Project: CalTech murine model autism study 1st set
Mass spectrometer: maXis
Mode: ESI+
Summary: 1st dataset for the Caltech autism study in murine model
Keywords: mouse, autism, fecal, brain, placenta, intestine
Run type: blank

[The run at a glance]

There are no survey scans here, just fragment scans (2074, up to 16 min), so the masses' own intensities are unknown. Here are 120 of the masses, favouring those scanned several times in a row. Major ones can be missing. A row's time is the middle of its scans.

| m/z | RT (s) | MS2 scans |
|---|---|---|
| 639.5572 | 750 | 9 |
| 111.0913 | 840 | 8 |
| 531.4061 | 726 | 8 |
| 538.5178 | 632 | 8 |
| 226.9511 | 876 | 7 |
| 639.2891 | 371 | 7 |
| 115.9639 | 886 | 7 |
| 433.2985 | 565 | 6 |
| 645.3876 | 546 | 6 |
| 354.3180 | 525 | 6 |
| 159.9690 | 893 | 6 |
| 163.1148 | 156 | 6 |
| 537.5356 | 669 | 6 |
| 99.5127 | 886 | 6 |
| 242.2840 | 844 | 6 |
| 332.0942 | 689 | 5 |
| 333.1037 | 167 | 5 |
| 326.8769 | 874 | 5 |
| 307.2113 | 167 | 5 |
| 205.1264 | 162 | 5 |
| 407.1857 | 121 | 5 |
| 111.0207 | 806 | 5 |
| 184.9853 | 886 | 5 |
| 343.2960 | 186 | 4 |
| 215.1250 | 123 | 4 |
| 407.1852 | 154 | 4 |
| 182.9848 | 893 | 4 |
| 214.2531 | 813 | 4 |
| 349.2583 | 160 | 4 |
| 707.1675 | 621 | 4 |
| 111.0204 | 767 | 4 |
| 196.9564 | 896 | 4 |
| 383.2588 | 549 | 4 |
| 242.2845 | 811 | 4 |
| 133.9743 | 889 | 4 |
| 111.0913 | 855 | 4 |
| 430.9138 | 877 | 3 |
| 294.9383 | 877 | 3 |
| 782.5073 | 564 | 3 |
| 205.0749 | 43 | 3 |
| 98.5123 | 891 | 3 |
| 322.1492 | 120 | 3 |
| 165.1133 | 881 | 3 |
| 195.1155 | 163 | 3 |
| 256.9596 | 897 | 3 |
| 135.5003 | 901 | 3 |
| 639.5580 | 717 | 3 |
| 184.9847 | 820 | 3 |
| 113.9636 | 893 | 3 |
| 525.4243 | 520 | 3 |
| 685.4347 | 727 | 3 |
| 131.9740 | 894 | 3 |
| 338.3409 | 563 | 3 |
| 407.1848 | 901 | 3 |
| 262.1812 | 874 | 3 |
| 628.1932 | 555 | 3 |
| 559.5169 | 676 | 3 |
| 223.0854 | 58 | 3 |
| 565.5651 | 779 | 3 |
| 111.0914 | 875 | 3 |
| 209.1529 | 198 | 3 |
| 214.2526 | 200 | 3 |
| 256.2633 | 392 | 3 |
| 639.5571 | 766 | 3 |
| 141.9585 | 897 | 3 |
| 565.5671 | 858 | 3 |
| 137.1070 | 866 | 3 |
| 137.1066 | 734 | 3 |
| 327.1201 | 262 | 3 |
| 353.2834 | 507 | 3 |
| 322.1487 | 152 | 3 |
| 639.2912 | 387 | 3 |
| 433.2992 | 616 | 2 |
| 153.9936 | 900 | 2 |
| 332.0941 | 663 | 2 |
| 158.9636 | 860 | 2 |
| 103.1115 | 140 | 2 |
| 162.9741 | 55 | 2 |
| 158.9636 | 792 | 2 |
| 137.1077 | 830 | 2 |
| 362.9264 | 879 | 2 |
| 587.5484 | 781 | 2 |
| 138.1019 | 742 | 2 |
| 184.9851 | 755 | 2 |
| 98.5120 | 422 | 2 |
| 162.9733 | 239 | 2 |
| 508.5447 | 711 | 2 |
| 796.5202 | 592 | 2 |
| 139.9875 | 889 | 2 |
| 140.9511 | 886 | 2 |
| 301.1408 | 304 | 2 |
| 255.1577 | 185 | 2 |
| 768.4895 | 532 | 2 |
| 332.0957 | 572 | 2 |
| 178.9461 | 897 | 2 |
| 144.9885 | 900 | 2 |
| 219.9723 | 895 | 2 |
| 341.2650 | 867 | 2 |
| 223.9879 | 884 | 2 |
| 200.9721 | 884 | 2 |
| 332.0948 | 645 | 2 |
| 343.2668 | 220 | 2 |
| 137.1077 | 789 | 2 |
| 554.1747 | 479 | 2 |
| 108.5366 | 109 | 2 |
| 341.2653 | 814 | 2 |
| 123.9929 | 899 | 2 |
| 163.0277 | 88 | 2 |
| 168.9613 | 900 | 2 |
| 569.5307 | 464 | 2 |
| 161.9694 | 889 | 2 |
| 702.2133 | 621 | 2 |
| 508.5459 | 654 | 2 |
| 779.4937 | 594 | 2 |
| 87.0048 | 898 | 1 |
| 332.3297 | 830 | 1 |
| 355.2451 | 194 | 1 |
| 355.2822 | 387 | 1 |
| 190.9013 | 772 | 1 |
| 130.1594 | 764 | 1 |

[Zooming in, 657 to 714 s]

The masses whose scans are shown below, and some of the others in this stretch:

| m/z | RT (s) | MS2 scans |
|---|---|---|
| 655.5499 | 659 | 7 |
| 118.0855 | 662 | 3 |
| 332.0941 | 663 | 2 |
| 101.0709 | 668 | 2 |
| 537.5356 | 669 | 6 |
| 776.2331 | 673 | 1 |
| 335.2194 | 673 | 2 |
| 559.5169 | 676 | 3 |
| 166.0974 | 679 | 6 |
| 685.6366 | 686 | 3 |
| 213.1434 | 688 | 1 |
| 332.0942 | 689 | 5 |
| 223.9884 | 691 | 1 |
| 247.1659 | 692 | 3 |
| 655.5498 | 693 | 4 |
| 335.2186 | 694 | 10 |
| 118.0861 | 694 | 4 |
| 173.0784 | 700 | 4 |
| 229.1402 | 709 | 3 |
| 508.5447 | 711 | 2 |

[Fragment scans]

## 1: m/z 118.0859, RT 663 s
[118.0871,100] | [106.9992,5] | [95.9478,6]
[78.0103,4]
Ion formula probably C5H12NO2+.

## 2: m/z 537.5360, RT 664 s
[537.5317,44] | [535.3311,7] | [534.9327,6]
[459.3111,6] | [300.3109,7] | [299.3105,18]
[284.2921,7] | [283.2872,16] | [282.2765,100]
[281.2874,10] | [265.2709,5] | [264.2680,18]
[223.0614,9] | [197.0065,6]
Likely formula C34H68N2O2 ([M+H]+, ion C34H69N2O2+). Likely class: Fatty Acyls.
Ranked candidates for C34H68N2O2 [M+H]+:
  N-[2-(hexadecanoylamino)ethyl]hexadecanamide, CCCCCCCCCCCCCCCC(=O)NCCNC(=O)CCCCCCCCCCCCCCC (0.38)
  2-hexyl-N-[2-(2-hexyldecanoylamino)ethyl]decanamide, CCCCCCCCC(CCCCCC)C(=O)NCCNC(=O)C(CCCCCC)CCCCCCCC (0.04)
  not listed (0.58)
Assigned peaks:
  m/z 537.5317 C34H69N2O2+ precursor
  m/z 282.2765 C18H36NO+
  m/z 264.2680 C18H34N+

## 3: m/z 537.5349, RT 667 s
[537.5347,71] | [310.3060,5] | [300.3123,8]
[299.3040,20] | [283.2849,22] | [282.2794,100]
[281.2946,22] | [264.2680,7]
Tentatively N-[2-(hexadecanoylamino)ethyl]hexadecanamide, CCCCCCCCCCCCCCCC(=O)NCCNC(=O)CCCCCCCCCCCCCCC or a related isomer (C34H68N2O2, [M+H]+). Likely class: Fatty Acyls.
Assigned peaks:
  m/z 537.5347 C34H69N2O2+ precursor
  m/z 299.3040 C18H39N2O+
  m/z 282.2794 C18H36NO+
  m/z 281.2946 C18H37N2+
  m/z 264.2680 C18H34N+

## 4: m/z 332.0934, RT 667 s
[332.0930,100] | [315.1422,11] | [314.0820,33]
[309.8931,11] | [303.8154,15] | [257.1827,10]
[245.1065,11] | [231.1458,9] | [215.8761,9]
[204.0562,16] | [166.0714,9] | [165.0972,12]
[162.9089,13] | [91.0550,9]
Neutral losses: H2O to 314.0820. Low-mass fragments fit 91.0550 C7H7+. Often a marker: 91.0550 (benzyl or tropylium); isomers are possible.

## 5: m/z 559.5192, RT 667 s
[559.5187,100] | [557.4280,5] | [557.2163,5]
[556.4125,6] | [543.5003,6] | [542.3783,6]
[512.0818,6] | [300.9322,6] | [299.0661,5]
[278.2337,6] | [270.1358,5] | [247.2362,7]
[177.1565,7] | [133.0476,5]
The ion is C34H68N2NaO2+. This ion alone may not settle the call.

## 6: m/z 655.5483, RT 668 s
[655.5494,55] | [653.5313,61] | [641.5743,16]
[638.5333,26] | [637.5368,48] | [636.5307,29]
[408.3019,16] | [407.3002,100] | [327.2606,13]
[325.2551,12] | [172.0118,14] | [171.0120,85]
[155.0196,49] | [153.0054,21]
Neutral losses: H2O to 637.5368.

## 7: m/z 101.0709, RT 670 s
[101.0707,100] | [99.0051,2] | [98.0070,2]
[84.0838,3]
Likely formula C4H8N2O ([M+H]+, ion C4H9N2O+).

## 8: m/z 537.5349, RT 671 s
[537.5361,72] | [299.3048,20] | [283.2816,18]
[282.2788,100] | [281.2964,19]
Ion formula probably C34H69N2O2+. A better scan would help confirm this.
Ranked candidates for C34H68N2O2 [M+H]+:
  N-[2-(hexadecanoylamino)ethyl]hexadecanamide, CCCCCCCCCCCCCCCC(=O)NCCNC(=O)CCCCCCCCCCCCCCC (0.24)
  2-hexyl-N-[2-(2-hexyldecanoylamino)ethyl]decanamide, CCCCCCCCC(CCCCCC)C(=O)NCCNC(=O)C(CCCCCC)CCCCCCCC (0.03)
  not listed (0.73)
Assigned peaks:
  m/z 537.5361 C34H69N2O2+ precursor
  m/z 299.3048 C18H39N2O+
  m/z 282.2788 C18H36NO+

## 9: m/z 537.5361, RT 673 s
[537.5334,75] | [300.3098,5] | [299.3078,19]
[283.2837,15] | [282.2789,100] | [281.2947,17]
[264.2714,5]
Ion formula probably C34H69N2O2+. A better scan would help confirm this.
Ranked candidates for C34H68N2O2 [M+H]+:
  N-[2-(hexadecanoylamino)ethyl]hexadecanamide, CCCCCCCCCCCCCCCC(=O)NCCNC(=O)CCCCCCCCCCCCCCC (0.24)
  2-hexyl-N-[2-(2-hexyldecanoylamino)ethyl]decanamide, CCCCCCCCC(CCCCCC)C(=O)NCCNC(=O)C(CCCCCC)CCCCCCCC (0.03)
  not listed (0.73)
Assigned peaks:
  m/z 537.5334 C34H69N2O2+ precursor
  m/z 282.2789 C18H36NO+
  m/z 281.2947 C18H37N2+

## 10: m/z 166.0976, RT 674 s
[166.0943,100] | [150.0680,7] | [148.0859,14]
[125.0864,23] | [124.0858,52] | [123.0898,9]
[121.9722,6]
Neutral losses: H2O to 148.0859, C2H2O to 124.0858.

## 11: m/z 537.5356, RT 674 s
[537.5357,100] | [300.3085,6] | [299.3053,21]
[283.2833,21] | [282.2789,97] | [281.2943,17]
Ion formula probably C34H69N2O2+. A better scan would help confirm this.
Ranked candidates for C34H68N2O2 [M+H]+:
  N-[2-(hexadecanoylamino)ethyl]hexadecanamide, CCCCCCCCCCCCCCCC(=O)NCCNC(=O)CCCCCCCCCCCCCCC (0.24)
  2-hexyl-N-[2-(2-hexyldecanoylamino)ethyl]decanamide, CCCCCCCCC(CCCCCC)C(=O)NCCNC(=O)C(CCCCCC)CCCCCCCC (0.03)
  not listed (0.73)
Assigned peaks:
  m/z 537.5357 C34H69N2O2+ precursor
  m/z 299.3053 C18H39N2O+
  m/z 282.2789 C18H36NO+
  m/z 281.2943 C18H37N2+

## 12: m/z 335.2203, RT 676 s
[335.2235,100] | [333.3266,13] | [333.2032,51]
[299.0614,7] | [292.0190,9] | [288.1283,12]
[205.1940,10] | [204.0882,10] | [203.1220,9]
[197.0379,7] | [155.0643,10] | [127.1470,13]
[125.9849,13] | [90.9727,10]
Ranked ion formulas (unconfirmed): C20H31O4+ 0.12. Low-mass fragments fit 127.1470 C9H19+.

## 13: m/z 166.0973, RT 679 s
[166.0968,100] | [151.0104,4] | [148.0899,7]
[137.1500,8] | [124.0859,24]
Likely formula C8H11N3O ([M+H]+, ion C8H12N3O+).
Ranked candidates for C8H11N3O [M+H]+:
  CC(=O)Nc1cc(C)cc(N)n1 (in silico) (0.05)
  CC(=O)Nc1ccc(C)c(N)n1 (in silico) (0.04)
  CC(=O)Nc1nc(N)ccc1C (in silico) (0.04)
  not listed (0.87)
Assigned peaks:
  m/z 166.0968 C8H12N3O+ precursor
  m/z 124.0859 C6H10N3+ loss of C2H2O

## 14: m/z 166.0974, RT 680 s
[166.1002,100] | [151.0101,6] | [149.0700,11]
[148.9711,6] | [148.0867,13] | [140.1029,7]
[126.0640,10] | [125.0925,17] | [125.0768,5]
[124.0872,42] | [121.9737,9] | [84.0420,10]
Neutral losses: NH3 to 149.0700, H2O to 148.0867, C2H2O to 124.0872.

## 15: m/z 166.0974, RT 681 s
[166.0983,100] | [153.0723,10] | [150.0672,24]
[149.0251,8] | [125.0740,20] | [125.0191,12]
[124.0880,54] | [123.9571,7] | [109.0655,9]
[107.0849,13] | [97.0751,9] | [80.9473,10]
Ion formula probably C8H12N3O+. A better scan would help confirm this.

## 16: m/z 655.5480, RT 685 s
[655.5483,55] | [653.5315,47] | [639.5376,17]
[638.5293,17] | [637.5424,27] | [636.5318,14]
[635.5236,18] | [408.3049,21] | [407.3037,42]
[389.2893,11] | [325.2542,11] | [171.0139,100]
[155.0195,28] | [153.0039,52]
No annotation.

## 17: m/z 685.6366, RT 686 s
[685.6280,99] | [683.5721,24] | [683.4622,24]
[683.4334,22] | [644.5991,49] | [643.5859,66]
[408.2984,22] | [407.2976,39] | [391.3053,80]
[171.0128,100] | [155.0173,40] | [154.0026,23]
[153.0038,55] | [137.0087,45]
Neutral losses: C3H6 to 643.5859.

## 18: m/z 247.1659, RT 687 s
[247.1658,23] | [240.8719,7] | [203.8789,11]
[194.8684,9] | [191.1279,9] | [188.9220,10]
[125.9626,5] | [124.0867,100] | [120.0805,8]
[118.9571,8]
The ion is C12H19N6+. A better scan would help confirm this.
Assigned peaks:
  m/z 247.1658 C12H19N6+ precursor
  m/z 191.1279 C10H15N4+ loss of C2H4N2
  m/z 124.0867 C6H10N3+
  m/z 120.0805 C8H10N+

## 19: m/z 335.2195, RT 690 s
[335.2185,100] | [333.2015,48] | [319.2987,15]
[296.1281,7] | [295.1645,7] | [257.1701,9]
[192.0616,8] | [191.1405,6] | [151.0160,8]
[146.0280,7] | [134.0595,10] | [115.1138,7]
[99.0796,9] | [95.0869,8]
Ion formula probably C18H32NaO4+.

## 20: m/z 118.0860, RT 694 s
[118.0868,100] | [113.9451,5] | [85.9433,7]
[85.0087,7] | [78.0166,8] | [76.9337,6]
Ion formula probably C5H12NO2+.

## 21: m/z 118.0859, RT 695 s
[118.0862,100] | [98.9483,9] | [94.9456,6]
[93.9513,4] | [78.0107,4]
Ion formula probably C5H12NO2+.

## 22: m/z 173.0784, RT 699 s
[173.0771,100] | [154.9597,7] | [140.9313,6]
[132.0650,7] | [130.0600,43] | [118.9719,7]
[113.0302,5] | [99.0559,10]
Low-mass fragments fit 132.0650 C5H10NO3+, 99.0559 C4H7N2O+.

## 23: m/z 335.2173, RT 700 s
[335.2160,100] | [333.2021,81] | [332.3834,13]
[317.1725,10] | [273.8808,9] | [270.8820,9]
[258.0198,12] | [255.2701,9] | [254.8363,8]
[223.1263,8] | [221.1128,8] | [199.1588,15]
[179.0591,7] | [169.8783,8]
Ranked ion formulas (unconfirmed): C15H31N2O6+ 0.11.

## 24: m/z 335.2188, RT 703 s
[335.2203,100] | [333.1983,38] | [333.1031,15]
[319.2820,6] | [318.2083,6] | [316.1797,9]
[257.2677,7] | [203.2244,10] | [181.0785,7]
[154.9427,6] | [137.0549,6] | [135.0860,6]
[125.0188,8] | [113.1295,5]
Ion formula probably C20H31O4+. A better scan would help confirm this.

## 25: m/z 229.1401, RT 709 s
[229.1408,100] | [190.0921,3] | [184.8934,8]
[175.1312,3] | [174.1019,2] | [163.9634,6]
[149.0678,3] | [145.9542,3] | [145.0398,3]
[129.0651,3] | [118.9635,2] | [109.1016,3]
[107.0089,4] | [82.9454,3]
No confident match or formula.

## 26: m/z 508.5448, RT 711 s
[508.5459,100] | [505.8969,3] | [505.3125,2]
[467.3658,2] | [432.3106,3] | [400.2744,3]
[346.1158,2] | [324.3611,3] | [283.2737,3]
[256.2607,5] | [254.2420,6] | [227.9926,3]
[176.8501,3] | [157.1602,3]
Ion formula probably C34H70NO+. A better scan would help confirm this.

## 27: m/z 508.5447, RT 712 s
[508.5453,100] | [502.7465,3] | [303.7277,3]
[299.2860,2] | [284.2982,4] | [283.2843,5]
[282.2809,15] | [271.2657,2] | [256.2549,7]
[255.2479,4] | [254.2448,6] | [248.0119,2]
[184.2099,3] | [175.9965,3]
Ion formula probably C34H70NO+.

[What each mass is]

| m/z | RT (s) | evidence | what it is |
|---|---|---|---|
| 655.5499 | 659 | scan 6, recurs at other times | unlabelled (perhaps background, or a peak's tail) |
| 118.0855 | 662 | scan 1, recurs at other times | tentatively C5H12NO2+ (perhaps background, or a peak's tail) |
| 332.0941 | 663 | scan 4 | unlabelled |
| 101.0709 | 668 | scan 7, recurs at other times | probably C4H8N2O [M+H]+ (perhaps background, or a peak's tail) |
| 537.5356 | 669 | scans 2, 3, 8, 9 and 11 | tentatively N-[2-(hexadecanoylamino)ethyl]hexadecanamide or an isomer, C34H68N2O2 [M+H]+, usually a lab contaminant |
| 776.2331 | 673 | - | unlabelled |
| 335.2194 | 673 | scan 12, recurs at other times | unlabelled (perhaps background, or a peak's tail) |
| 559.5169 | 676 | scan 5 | probably C34H68N2NaO2+ |
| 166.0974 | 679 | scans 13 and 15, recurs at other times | probably C8H11N3O [M+H]+ (perhaps background, or a peak's tail) |
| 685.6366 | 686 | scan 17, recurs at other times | unlabelled (perhaps background, or a peak's tail) |
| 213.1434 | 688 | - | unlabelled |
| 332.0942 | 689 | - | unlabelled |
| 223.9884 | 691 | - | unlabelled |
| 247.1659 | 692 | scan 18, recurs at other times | probably C12H19N6+ (perhaps background, or a peak's tail) |
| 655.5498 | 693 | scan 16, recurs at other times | unlabelled (perhaps background, or a peak's tail) |
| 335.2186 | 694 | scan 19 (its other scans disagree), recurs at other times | tentatively C18H32NaO4+ (perhaps background, or a peak's tail) |
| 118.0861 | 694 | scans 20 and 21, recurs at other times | tentatively C5H12NO2+ (perhaps background, or a peak's tail) |
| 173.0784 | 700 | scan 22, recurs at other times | unlabelled (perhaps background, or a peak's tail) |
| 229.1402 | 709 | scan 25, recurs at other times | unlabelled (perhaps background, or a peak's tail) |
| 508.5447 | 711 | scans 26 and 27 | tentatively C34H70NO+ |